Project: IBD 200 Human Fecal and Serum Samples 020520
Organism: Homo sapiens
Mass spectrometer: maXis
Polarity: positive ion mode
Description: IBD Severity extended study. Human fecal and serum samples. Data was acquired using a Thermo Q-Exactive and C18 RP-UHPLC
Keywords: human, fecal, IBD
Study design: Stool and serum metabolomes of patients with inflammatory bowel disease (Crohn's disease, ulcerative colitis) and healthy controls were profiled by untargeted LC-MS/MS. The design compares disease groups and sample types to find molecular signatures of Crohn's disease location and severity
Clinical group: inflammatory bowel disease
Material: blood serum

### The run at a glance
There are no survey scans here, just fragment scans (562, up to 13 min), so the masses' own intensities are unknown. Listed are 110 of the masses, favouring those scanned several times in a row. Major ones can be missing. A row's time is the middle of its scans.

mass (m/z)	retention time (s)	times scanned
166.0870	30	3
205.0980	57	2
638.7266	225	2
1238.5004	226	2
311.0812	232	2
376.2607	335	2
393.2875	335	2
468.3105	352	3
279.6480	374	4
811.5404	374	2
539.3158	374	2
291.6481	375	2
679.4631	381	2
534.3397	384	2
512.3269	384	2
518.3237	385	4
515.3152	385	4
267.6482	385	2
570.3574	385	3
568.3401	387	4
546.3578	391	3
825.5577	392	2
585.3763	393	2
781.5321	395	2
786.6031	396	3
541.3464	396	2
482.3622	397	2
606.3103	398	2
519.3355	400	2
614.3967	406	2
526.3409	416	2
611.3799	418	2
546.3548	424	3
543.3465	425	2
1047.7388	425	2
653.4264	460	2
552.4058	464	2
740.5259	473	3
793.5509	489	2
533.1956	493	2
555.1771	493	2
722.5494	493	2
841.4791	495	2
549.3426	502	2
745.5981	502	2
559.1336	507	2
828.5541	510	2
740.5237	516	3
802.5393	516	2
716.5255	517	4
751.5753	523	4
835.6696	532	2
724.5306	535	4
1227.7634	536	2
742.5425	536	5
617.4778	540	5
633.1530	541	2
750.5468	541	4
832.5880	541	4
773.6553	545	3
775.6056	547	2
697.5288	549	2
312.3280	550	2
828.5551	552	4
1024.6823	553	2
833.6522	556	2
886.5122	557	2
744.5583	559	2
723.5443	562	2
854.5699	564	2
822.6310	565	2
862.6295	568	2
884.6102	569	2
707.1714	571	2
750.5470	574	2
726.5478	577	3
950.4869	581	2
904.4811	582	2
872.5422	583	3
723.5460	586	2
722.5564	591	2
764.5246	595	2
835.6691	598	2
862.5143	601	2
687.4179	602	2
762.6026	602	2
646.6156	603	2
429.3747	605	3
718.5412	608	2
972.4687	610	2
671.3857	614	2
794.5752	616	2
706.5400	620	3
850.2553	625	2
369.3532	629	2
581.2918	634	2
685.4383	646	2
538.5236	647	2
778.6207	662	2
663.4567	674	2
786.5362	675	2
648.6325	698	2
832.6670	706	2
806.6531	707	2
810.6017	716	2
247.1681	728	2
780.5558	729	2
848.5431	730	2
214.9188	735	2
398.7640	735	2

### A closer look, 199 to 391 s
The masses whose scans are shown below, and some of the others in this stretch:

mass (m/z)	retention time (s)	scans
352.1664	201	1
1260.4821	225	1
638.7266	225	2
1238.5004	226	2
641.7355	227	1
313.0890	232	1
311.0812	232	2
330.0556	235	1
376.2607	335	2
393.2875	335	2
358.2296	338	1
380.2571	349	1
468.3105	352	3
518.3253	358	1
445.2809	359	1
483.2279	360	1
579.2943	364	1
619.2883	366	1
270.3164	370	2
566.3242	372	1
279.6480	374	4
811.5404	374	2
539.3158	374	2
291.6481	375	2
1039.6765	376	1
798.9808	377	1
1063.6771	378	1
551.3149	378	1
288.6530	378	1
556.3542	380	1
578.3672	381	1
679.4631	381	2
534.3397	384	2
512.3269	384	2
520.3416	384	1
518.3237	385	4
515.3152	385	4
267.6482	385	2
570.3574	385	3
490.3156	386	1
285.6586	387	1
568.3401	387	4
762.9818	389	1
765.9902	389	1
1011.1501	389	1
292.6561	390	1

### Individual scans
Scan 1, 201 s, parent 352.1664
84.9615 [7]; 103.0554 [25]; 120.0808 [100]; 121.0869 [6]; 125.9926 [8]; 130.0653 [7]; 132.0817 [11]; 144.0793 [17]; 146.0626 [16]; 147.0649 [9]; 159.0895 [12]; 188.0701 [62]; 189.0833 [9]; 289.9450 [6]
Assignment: [M+H]+ of C20H21N3O3; probably H-phe-trp-oh, NC(Cc1ccccc1)C(=O)NC(Cc1c[nH]c2ccccc12)C(=O)O or a near isomer. Class: Carboxylic acids and derivatives. A better scan would help confirm this.

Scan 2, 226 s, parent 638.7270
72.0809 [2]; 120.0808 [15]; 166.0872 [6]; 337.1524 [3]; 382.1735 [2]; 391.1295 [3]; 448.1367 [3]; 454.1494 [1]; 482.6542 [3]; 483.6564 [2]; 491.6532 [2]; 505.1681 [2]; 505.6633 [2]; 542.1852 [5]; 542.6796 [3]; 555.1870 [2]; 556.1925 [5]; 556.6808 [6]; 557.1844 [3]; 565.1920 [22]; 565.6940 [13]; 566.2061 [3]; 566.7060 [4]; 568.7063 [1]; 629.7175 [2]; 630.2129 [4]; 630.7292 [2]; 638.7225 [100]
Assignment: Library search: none. No confident formula. By mass alone: 166.0872 C9H12NO2+, 120.0808 C8H10N+, 72.0809 C4H10N+.

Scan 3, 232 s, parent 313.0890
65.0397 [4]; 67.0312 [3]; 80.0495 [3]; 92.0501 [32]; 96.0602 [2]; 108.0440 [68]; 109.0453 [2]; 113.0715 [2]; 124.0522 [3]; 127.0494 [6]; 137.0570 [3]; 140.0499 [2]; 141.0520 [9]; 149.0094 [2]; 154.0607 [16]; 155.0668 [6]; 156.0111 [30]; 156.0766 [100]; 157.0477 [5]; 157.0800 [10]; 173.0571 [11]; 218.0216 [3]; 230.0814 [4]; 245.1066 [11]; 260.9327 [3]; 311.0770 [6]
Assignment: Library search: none. No confident formula. By mass alone: 156.0766 C6H10N3O2+, 92.0501 C6H6N+.

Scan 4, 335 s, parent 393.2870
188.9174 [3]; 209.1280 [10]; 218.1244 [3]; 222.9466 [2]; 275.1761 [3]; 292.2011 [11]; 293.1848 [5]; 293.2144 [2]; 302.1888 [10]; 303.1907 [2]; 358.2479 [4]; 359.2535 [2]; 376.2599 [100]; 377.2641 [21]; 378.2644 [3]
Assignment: [M+NH4]+ of C21H33N3O3; best candidate, uncertain: CC(C)(C)C(=O)Nc1cc(NC(=O)C(C)(C)C)cc(NC(=O)C(C)(C)C)c1. Class: Benzene and substituted derivatives.
Structure candidates for C21H33N3O3 [M+NH4]+, most likely first:
- CC(C)(C)C(=O)Nc1cc(NC(=O)C(C)(C)C)cc(NC(=O)C(C)(C)C)c1 (0.67)
- N-[3,5-bis(2-methylbutanoylamino)phenyl]-2-methylbutanamide, CCC(C)C(=O)Nc1cc(NC(=O)C(C)CC)cc(NC(=O)C(C)CC)c1 (0.05)
- other (0.28)

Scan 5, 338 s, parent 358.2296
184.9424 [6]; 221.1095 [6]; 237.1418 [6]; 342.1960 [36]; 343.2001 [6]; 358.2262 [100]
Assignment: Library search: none. Ranked ion formulas (unconfirmed): C24H28N3+, score 0.11.

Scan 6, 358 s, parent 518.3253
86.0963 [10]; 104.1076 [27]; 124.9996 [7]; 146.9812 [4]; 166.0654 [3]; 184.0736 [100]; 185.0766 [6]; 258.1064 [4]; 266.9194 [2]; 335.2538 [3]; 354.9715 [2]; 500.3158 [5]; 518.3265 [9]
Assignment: C26H49NO7P+; most likely C26H48NO7P as [M+H]+. No structure assigned. Class: Glycerophospholipids.

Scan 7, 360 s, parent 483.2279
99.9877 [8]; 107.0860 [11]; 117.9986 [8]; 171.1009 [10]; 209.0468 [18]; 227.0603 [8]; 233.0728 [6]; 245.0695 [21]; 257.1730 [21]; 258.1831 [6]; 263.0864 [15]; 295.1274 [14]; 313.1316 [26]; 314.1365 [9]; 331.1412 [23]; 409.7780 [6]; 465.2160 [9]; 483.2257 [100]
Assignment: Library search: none. No confident formula. Neutral losses: H2O to 465.2160. By mass alone: 107.0860 C8H11+.

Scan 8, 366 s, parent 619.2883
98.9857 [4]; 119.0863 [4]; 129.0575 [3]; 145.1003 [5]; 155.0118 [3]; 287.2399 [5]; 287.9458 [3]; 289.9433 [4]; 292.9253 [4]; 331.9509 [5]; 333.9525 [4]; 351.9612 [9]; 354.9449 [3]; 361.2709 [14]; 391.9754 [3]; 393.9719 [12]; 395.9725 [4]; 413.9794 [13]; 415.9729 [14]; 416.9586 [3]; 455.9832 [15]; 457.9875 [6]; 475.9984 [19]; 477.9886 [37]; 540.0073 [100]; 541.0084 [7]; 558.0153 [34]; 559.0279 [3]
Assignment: Ion formula C27H49NaO12P+; adduct and structure open. Another ion of the same compound would help confirm this. Much of the strong signal is not assigned to this ion.

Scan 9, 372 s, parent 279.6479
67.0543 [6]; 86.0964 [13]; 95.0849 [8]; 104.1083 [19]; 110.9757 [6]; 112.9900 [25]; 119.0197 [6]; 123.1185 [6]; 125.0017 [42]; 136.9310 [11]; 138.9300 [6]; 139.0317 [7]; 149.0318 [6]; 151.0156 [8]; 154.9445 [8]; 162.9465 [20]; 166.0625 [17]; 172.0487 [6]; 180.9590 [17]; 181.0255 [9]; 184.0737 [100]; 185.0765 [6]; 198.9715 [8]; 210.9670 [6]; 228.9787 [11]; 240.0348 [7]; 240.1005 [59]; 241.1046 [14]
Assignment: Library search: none. No confident formula. By mass alone: 67.0543 C5H7+.

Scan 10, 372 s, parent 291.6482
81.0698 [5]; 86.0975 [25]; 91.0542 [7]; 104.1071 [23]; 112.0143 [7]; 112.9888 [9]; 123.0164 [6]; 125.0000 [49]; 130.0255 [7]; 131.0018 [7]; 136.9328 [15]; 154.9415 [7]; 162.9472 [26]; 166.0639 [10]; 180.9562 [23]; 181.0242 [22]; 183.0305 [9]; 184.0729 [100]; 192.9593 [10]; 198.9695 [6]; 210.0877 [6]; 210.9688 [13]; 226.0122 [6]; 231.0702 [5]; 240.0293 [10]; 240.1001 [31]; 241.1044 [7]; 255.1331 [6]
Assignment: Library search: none. No confident formula. By mass alone: 91.0542 C7H7+, 81.0698 C6H9+.

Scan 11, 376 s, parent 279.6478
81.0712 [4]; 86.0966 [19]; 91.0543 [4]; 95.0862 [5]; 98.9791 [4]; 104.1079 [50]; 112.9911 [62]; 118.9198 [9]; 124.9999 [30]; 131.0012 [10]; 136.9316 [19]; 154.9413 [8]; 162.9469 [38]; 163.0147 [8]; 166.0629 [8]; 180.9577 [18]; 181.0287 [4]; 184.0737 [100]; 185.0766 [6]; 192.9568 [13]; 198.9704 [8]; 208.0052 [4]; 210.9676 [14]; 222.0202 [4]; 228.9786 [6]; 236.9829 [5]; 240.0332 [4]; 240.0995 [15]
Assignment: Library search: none. No confident formula.

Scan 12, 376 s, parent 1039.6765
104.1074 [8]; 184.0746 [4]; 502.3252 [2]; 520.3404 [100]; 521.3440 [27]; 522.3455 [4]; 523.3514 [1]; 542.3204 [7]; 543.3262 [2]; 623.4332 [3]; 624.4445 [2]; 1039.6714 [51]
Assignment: Best ion formula, uncertain: C52H101N2O14P2+. Much of the strong signal is not assigned to this ion.

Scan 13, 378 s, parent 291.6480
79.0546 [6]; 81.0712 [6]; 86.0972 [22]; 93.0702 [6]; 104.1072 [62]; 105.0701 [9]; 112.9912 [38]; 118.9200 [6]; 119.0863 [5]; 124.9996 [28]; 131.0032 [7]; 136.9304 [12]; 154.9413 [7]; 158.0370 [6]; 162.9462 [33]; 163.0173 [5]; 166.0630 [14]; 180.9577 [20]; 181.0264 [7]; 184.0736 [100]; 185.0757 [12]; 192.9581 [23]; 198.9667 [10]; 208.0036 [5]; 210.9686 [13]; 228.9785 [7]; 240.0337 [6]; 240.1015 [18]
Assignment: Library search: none. No confident formula. By mass alone: 86.0972 C5H12N+, 79.0546 C6H7+.

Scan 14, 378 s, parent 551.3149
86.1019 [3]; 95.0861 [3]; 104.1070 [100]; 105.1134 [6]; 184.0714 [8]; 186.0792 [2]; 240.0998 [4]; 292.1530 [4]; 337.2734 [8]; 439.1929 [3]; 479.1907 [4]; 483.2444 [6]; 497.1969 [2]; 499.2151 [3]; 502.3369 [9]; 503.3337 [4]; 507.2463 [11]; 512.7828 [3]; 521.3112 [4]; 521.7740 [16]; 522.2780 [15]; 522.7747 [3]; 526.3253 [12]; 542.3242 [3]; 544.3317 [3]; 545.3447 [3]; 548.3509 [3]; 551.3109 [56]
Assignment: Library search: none. No confident formula. By mass alone: 105.1134 C3H13N4+, 104.1070 C5H14NO+.

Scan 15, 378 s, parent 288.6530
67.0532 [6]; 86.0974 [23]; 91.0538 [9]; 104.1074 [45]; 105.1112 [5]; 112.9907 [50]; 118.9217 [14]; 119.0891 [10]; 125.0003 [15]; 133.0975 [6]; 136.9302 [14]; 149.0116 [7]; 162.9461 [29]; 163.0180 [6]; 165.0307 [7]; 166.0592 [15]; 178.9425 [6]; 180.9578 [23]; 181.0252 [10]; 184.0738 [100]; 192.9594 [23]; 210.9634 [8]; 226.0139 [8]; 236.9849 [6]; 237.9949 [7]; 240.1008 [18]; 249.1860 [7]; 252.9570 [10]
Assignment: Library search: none. No confident formula.

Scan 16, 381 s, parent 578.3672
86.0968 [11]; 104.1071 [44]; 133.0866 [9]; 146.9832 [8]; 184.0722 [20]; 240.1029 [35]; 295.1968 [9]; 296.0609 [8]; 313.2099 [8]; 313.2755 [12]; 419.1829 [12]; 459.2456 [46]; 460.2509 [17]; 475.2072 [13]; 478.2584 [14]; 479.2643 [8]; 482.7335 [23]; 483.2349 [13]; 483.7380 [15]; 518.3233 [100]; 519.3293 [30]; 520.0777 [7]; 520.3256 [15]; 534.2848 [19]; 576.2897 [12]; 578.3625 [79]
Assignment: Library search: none. No confident formula. By mass alone: 133.0866 C6H13O3+, 104.1071 C5H14NO+, 86.0968 C5H12N+.

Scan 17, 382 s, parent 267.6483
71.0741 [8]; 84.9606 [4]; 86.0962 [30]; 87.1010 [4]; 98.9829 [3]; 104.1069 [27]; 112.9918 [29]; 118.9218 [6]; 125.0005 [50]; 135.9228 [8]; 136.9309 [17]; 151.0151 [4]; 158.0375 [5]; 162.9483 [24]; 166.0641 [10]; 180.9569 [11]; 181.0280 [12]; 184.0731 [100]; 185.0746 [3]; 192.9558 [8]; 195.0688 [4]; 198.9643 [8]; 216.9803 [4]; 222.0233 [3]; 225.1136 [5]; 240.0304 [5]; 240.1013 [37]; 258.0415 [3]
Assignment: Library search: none. No confident formula.

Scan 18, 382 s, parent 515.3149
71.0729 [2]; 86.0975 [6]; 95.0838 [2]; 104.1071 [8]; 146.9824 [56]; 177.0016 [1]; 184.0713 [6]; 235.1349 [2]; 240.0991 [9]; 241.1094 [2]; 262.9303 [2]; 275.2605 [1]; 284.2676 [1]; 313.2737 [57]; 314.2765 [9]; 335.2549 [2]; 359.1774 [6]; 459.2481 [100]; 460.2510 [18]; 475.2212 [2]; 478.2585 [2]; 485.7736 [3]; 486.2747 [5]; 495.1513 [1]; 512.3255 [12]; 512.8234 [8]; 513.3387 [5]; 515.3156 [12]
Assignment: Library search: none. Ranked ion formulas (unconfirmed): C25H49NaO7P+, score 0.13. By mass alone: 104.1071 C5H14NO+.

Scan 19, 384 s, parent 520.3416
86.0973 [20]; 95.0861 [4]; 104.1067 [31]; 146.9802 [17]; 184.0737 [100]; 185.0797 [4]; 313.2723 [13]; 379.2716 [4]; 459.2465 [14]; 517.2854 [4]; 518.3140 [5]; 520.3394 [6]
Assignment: A weak lead: LPC 18:2, C26H50NO7P, [M+H]+.

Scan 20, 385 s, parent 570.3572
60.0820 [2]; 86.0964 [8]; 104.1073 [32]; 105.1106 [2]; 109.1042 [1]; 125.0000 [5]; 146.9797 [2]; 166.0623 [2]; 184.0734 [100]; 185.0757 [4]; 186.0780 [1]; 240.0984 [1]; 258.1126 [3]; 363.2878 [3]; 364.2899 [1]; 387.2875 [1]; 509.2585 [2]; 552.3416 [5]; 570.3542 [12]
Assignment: Probably LPC 22:5, C30H52NO7P, as [M+H]+.

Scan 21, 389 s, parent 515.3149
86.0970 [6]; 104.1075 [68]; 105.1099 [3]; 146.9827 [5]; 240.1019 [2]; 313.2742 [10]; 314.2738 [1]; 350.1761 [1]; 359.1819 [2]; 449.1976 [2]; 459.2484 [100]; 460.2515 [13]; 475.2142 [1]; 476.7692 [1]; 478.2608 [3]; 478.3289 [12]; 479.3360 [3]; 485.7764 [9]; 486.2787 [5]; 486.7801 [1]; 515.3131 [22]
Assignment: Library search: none. No confident formula. By mass alone: 104.1075 C5H14NO+, 86.0970 C5H12N+.

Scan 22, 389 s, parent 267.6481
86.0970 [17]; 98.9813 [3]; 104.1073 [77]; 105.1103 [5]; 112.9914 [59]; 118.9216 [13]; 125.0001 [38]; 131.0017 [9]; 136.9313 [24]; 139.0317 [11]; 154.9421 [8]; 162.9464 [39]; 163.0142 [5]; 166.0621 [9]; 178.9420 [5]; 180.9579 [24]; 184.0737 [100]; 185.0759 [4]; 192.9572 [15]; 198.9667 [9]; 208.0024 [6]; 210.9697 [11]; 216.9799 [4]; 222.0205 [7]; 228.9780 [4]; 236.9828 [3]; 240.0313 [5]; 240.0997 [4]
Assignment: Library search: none. No confident formula.

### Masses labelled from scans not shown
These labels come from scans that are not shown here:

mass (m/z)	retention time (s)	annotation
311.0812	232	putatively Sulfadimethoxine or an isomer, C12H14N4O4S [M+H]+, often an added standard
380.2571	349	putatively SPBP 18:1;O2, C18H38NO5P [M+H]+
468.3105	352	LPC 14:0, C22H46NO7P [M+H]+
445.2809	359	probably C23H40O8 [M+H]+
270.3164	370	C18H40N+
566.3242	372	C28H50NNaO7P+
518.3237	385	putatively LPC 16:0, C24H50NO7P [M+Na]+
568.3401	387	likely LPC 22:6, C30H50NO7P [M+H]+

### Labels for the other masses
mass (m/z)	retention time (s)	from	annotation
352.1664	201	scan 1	likely H-phe-trp-oh or an isomer, C20H21N3O3 [M+H]+
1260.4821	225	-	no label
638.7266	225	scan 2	no label
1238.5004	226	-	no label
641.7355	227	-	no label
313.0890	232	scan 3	no label
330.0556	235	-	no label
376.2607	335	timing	probably [M+H]+ of the molecule that gives 393.2875 (C21H33N3O3), usually a lab contaminant
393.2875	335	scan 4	tentatively CC(C)(C)C(=O)Nc1cc(NC(=O)C(C)(C)C)cc(NC(=O)C(C)(C)C)c1, C21H33N3O3 [M+NH4]+, usually a lab contaminant
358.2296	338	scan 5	no label
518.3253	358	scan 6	probably C26H48NO7P [M+H]+
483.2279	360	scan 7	no label
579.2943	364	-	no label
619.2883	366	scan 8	probably C27H49NaO12P+ (the spectrum may be mixed)
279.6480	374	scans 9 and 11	no label
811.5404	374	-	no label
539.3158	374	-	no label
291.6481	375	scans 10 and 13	no label
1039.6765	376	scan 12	tentatively C52H101N2O14P2+ (the spectrum may be mixed)
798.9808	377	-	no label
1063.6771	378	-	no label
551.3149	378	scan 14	no label
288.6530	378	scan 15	no label
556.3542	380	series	likely a PEG-type polymer or detergent, one of a series 44.026 Da apart in neutral mass
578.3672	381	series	likely a PEG-type polymer or detergent, one of a series 44.026 Da apart in neutral mass
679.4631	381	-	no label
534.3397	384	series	likely a PEG-type polymer or detergent, one of a series 44.026 Da apart in neutral mass
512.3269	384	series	likely a PEG-type polymer or detergent, one of a series 44.026 Da apart in neutral mass
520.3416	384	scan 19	tentatively LPC 18:2, C26H50NO7P [M+H]+
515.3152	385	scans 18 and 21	no label
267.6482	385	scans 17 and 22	no label
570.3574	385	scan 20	likely LPC 22:5, C30H52NO7P [M+H]+
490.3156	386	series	likely a PEG-type polymer or detergent, one of a series 44.026 Da apart in neutral mass
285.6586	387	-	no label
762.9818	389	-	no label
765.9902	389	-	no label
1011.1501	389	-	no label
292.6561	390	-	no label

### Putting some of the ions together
- At 335 s, 2 masses probably come from one molecule, tentatively CC(C)(C)C(=O)Nc1cc(NC(=O)C(C)(C)C)cc(NC(=O)C(C)(C)C)c1 (C21H33N3O3), usually a lab contaminant: 393.2875 [M+NH4]+ and 376.2607 [M+H]+.